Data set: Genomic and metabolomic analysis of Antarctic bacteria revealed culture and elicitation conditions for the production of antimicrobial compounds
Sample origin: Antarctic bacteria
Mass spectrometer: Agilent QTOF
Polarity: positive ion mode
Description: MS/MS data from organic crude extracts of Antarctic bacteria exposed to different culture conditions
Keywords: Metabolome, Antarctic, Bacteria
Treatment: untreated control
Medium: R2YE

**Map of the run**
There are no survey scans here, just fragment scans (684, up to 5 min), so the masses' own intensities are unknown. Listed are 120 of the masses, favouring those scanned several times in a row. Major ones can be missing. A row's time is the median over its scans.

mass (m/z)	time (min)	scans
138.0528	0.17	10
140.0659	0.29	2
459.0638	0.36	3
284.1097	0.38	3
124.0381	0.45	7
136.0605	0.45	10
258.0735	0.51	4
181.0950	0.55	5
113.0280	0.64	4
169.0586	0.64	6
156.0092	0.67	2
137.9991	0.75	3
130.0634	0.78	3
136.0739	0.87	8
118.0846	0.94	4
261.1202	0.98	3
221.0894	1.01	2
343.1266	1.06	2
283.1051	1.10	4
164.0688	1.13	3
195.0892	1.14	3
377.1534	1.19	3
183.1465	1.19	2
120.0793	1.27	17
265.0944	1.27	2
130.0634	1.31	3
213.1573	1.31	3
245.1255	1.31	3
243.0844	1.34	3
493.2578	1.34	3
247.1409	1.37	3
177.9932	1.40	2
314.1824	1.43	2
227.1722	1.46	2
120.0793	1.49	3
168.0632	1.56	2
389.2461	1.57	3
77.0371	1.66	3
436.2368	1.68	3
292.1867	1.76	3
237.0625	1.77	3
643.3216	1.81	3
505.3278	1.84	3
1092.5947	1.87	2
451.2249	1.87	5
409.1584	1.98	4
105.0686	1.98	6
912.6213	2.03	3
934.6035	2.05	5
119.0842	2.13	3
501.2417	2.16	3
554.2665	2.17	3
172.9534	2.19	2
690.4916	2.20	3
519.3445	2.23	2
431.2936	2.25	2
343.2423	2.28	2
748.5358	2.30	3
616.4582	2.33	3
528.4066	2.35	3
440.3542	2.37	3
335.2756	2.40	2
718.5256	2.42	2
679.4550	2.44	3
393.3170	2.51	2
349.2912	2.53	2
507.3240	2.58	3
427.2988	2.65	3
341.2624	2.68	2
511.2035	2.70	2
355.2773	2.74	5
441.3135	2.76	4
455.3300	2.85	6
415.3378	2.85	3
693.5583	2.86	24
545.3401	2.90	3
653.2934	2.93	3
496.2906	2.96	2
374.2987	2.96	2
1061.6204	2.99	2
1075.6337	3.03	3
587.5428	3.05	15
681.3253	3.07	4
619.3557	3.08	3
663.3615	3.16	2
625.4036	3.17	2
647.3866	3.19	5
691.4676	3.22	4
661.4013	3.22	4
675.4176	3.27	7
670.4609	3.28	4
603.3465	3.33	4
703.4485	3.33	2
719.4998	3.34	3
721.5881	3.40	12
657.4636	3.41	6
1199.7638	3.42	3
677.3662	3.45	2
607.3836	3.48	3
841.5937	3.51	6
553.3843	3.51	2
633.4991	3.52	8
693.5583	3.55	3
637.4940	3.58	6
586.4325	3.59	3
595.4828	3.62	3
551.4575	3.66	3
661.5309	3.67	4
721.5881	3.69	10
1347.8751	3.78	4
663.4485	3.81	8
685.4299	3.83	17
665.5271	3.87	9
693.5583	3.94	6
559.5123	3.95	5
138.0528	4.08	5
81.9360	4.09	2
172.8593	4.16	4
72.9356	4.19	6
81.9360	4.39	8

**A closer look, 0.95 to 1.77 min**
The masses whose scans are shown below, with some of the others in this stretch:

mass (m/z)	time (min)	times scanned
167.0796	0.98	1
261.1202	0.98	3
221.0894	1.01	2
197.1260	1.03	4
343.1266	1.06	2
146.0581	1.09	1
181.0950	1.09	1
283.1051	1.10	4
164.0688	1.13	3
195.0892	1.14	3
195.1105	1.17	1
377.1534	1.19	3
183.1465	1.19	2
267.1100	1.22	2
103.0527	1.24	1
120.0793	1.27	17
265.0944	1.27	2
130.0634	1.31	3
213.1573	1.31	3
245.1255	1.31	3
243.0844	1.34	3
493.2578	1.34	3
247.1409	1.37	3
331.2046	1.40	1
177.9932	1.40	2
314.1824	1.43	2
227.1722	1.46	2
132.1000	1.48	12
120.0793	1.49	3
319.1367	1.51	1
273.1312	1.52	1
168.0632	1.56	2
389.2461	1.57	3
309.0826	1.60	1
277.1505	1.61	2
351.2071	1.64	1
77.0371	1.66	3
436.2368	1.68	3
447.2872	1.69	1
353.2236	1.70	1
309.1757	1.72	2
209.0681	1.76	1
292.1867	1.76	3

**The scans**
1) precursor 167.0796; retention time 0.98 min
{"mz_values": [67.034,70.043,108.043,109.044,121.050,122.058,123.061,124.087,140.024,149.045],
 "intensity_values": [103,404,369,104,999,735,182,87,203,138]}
Tentative composition C8H11N2O2+. Some main peaks are unassigned, so the spectrum may be mixed.

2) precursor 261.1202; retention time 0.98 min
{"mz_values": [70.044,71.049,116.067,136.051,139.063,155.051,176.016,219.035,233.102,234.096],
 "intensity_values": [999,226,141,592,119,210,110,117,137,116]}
Tentative composition C14H17N2O3+. A better scan would help confirm this.

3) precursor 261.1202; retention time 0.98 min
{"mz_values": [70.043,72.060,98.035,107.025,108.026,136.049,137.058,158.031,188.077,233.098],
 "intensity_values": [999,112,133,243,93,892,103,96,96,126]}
Tentative composition C14H17N2O3+. A better scan would help confirm this. Some main peaks are unassigned, so the spectrum may be mixed.

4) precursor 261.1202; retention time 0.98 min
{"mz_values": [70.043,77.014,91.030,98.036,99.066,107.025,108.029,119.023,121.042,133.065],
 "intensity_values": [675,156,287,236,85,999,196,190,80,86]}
Ion C14H17N2O3+, likely [M+H]+ of C14H16N2O3; structure open. A better scan would help confirm this.
Assigned peaks:
- 77.014 C4HN2+ loss of C10H16O3
- 91.030 C5H3N2+ loss of C9H14O3
- 107.025 C5H3N2O+ loss of C9H14O2
- 133.065 C9H9O+ loss of C5H8N2O2

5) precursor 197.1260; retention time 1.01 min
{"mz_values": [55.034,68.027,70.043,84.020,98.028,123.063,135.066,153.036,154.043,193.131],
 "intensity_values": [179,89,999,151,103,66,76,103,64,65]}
Composition C10H17N2O2+; not identified further. A better scan would help confirm this. Some main peaks are unassigned, so the spectrum may be mixed.

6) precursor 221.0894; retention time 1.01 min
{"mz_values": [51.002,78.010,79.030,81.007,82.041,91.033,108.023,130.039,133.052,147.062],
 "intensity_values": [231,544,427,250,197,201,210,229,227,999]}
Ranked ion formulas (unconfirmed): C9H12F3N2O+, score 0.11. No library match.

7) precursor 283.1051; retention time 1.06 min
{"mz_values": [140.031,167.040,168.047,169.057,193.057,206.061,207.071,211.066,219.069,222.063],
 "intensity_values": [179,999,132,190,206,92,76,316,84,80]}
Tentative composition C16H15N2O3+. A better scan would help confirm this. Some main peaks are unassigned, so the spectrum may be mixed.

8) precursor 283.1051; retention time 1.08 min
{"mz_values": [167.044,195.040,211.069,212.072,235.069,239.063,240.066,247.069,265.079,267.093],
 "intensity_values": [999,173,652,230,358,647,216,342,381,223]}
Tentative composition C16H15N2O3+. A better scan would help confirm this.

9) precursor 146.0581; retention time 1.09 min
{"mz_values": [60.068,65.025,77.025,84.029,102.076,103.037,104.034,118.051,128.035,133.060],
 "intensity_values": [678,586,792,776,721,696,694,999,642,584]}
Tentative composition C9H8NO+. A better scan would help confirm this.

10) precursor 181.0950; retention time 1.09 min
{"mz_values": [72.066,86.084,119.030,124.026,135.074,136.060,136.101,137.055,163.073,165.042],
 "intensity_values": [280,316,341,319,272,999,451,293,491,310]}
Composition C9H13N2O2+; not identified further. A better scan would help confirm this.

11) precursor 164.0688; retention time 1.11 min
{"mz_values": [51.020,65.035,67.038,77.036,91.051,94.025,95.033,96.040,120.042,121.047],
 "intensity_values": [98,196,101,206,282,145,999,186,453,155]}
Composition C9H10NO2+; not identified further. A better scan would help confirm this. Some main peaks are unassigned, so the spectrum may be mixed.

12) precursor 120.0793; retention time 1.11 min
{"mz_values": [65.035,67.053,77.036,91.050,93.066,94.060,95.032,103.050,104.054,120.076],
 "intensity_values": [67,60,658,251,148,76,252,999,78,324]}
Composition C8H10N+; not identified further. A better scan would help confirm this.

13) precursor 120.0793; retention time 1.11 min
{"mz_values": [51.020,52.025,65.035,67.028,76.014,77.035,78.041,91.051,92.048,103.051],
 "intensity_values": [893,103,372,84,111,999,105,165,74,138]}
Composition C8H10N+; not identified further. A better scan would help confirm this. Some main peaks are unassigned, so the spectrum may be mixed.

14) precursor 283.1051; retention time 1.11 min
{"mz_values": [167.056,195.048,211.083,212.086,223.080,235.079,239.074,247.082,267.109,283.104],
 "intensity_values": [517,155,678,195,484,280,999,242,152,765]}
Tentative composition C16H15N2O3+. A better scan would help confirm this. Some main peaks are unassigned, so the spectrum may be mixed.

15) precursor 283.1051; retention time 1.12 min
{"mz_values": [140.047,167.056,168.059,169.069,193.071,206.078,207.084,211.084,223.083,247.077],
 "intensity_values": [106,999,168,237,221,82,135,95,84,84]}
Ion C16H15N2O3+, likely [M+H]+ of C16H14N2O3; structure open. Likely class: Harmala alkaloids. A better scan would help confirm this.

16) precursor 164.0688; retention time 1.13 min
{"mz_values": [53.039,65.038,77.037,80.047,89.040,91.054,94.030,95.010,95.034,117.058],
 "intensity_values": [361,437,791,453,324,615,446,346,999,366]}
Composition C9H10NO2+; not identified further. A better scan would help confirm this. Some main peaks are unassigned, so the spectrum may be mixed.

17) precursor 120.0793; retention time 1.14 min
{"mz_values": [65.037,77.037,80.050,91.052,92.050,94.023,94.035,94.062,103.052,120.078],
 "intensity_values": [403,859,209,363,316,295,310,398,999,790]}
Mass differences fit NH3 to 103.052. Ranked ion formulas (unconfirmed): C8H10N+, score 0.75. Assuming C8H10N+: assigned ions: 103.052 C8H7+, 92.050 C6H6N+, 80.050 C5H6N+, 77.037 C6H5+, 65.037 C5H5+. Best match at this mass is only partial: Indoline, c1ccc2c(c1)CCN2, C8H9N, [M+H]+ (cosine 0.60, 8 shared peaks).

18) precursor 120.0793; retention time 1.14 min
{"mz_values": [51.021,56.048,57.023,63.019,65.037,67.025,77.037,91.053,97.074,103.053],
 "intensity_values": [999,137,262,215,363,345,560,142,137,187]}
Composition C8H10N+; not identified further. A better scan would help confirm this. Some main peaks are unassigned, so the spectrum may be mixed.

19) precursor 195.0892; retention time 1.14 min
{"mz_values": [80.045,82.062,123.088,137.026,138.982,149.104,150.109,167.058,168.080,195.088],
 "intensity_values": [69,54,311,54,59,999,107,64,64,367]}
Tentative composition C13H11N2+. A better scan would help confirm this. Some main peaks are unassigned, so the spectrum may be mixed.

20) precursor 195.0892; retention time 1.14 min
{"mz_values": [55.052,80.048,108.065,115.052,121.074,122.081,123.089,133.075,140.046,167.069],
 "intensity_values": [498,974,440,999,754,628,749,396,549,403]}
Tentative composition C13H11N2+. A better scan would help confirm this. Some main peaks are unassigned, so the spectrum may be mixed.

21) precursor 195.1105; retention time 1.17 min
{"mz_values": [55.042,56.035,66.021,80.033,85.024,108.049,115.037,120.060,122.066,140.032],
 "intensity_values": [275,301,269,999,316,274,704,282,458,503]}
Tentative composition C10H15N2O2+. A better scan would help confirm this. Some main peaks are unassigned, so the spectrum may be mixed.

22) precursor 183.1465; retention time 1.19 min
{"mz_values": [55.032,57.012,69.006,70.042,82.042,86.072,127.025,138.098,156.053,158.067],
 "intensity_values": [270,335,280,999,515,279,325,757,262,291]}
Tentative composition C10H19N2O+. A better scan would help confirm this. Some main peaks are unassigned, so the spectrum may be mixed.

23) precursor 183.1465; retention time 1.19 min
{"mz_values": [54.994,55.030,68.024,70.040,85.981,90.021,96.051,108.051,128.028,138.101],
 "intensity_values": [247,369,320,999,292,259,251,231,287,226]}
Tentative composition C10H19N2O+. A better scan would help confirm this. Some main peaks are unassigned, so the spectrum may be mixed.

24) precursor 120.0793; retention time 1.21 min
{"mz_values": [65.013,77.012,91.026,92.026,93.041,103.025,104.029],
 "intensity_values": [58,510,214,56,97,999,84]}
Tentative composition C8H10N+. Some main peaks are unassigned, so the spectrum may be mixed.

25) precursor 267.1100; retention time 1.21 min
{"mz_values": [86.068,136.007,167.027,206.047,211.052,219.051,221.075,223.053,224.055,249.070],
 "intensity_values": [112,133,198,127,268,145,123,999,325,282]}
Tentative composition C16H15N2O2+. A better scan would help confirm this. Some main peaks are unassigned, so the spectrum may be mixed.

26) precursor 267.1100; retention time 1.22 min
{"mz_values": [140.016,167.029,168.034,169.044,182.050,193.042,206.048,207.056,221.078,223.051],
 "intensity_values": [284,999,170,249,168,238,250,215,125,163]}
Tentative composition C16H15N2O2+. A better scan would help confirm this. Some main peaks are unassigned, so the spectrum may be mixed.

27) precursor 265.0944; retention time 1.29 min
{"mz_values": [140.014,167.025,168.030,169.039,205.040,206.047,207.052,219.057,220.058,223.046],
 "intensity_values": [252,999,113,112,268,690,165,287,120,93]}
Tentatively Perlolyrine, OCc1ccc(-c2nccc3c2[nH]c2ccccc23)o1 (C16H12N2O2, [M+H]+). A better scan would help confirm this.
Chance of each structure for C16H12N2O2 [M+H]+:
- Perlolyrine, OCc1ccc(-c2nccc3c2[nH]c2ccccc23)o1, p=58%
- not listed, p=42%

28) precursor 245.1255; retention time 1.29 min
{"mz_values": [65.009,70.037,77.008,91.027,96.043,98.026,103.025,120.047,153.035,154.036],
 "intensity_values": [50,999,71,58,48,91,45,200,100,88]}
Tentative composition C14H17N2O2+. A better scan would help confirm this. Some main peaks are unassigned, so the spectrum may be mixed.

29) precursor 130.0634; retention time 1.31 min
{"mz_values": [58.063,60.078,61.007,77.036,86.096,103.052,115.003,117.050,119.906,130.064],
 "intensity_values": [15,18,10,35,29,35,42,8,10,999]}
Composition C9H8N+; not identified further. A better scan would help confirm this.

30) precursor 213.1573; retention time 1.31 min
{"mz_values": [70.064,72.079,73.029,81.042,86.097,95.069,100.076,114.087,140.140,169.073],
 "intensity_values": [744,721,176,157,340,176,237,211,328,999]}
Low-mass fragments fit 86.097 C5H12N+, 72.079 C4H10N+, 70.064 C4H8N+. No formula scored well. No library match.

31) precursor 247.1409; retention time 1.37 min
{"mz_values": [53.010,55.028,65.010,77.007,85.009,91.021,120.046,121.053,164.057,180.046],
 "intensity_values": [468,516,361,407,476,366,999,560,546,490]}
Tentative composition C14H19N2O2+. A better scan would help confirm this. Some main peaks are unassigned, so the spectrum may be mixed.

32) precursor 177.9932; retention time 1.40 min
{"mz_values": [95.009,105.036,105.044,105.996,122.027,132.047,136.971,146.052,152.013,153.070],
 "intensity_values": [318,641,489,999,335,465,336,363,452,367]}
No formula scored well. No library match.

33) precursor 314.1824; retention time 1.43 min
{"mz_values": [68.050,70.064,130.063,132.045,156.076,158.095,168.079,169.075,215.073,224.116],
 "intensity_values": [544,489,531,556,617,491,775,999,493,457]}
Low-mass fragments fit 70.064 C4H8N+, 68.050 C4H6N+. No formula scored well. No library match.

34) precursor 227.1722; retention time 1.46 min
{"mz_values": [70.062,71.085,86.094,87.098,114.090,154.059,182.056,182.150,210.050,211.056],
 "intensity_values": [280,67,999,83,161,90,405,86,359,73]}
Composition C12H23N2O2+; not identified further. A better scan would help confirm this. Some main peaks are unassigned, so the spectrum may be mixed.

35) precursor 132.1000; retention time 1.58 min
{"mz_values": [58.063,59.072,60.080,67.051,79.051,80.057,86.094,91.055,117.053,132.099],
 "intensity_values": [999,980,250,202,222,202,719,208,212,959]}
Mass differences fit CH2O2 to 86.094. Low-mass fragments fit 60.080 C3H10N+. No formula scored well. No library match.

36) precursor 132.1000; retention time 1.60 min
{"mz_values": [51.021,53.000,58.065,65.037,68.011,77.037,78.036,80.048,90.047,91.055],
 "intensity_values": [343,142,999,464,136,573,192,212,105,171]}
Composition C6H14NO2+; not identified further. A better scan would help confirm this.
Assigned peaks:
- 51.021 C4H3+
- 58.065 C3H8N+ loss of C3H6O2
- 65.037 C5H5+
- 80.048 C5H6N+

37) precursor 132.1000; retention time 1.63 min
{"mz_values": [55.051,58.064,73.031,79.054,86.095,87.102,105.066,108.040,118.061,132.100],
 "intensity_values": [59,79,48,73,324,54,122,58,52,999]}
Ion C6H14NO2+, likely [M+H]+ of C6H13NO2; structure open. A better scan would help confirm this.
Assigned peaks:
- 58.064 C3H8N+ loss of C3H6O2
- 79.054 C6H7+ loss of 2 H2O + NH3
- 86.095 C5H12N+ loss of CH2O2
- 132.100 C6H14NO2+ precursor

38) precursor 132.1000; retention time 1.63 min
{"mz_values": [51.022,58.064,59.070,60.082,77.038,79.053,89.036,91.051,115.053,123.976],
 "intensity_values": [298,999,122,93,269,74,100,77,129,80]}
Composition C6H14NO2+; not identified further. A better scan would help confirm this.
Assigned peaks:
- 51.022 C4H3+
- 58.064 C3H8N+ loss of C3H6O2
- 60.082 C3H10N+ loss of C3H4O2
- 79.053 C6H7+ loss of 2 H2O + NH3

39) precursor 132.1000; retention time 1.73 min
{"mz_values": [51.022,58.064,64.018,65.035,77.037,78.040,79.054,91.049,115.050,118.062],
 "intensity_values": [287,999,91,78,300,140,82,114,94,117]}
Ion C6H14NO2+, likely [M+H]+ of C6H13NO2; structure open. A better scan would help confirm this.
Assigned peaks:
- 51.022 C4H3+
- 58.064 C3H8N+ loss of C3H6O2
- 79.054 C6H7+ loss of 2 H2O + NH3

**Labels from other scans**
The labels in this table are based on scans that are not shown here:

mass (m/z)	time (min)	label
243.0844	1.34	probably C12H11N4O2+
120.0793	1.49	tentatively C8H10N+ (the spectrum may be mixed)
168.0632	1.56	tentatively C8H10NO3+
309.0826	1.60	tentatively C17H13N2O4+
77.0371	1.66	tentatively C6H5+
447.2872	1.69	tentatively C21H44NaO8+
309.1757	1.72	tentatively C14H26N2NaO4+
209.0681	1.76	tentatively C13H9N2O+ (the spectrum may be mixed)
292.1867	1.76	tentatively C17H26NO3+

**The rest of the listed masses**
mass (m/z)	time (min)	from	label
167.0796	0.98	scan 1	tentatively C8H11N2O2+ (the spectrum may be mixed)
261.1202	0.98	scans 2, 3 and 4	probably C14H16N2O3 [M+H]+
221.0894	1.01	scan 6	unknown
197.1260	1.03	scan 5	probably C10H17N2O2+ (the spectrum may be mixed)
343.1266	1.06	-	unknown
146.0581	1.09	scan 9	tentatively C9H8NO+
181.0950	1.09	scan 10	probably C9H13N2O2+
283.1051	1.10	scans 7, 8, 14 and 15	probably C16H14N2O3 [M+H]+
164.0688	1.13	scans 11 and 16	probably C9H10NO2+ (the spectrum may be mixed)
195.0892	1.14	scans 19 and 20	tentatively C13H11N2+ (the spectrum may be mixed)
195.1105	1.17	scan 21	tentatively C10H15N2O2+ (the spectrum may be mixed)
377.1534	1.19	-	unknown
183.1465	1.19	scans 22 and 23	tentatively C10H19N2O+ (the spectrum may be mixed)
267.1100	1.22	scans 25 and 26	tentatively C16H15N2O2+ (the spectrum may be mixed)
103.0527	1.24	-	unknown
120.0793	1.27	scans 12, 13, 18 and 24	probably C8H10N+
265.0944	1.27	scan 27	tentatively Perlolyrine, C16H12N2O2 [M+H]+
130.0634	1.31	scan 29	probably C9H8N+
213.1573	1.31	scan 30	unknown
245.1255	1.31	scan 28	tentatively C14H17N2O2+ (the spectrum may be mixed)
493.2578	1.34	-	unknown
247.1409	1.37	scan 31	tentatively C14H19N2O2+ (the spectrum may be mixed)
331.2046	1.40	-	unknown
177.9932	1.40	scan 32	unknown
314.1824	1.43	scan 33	unknown
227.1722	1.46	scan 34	probably C12H23N2O2+ (the spectrum may be mixed)
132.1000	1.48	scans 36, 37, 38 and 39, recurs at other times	probably C6H13NO2 [M+H]+ (perhaps background, or a peak's tail)
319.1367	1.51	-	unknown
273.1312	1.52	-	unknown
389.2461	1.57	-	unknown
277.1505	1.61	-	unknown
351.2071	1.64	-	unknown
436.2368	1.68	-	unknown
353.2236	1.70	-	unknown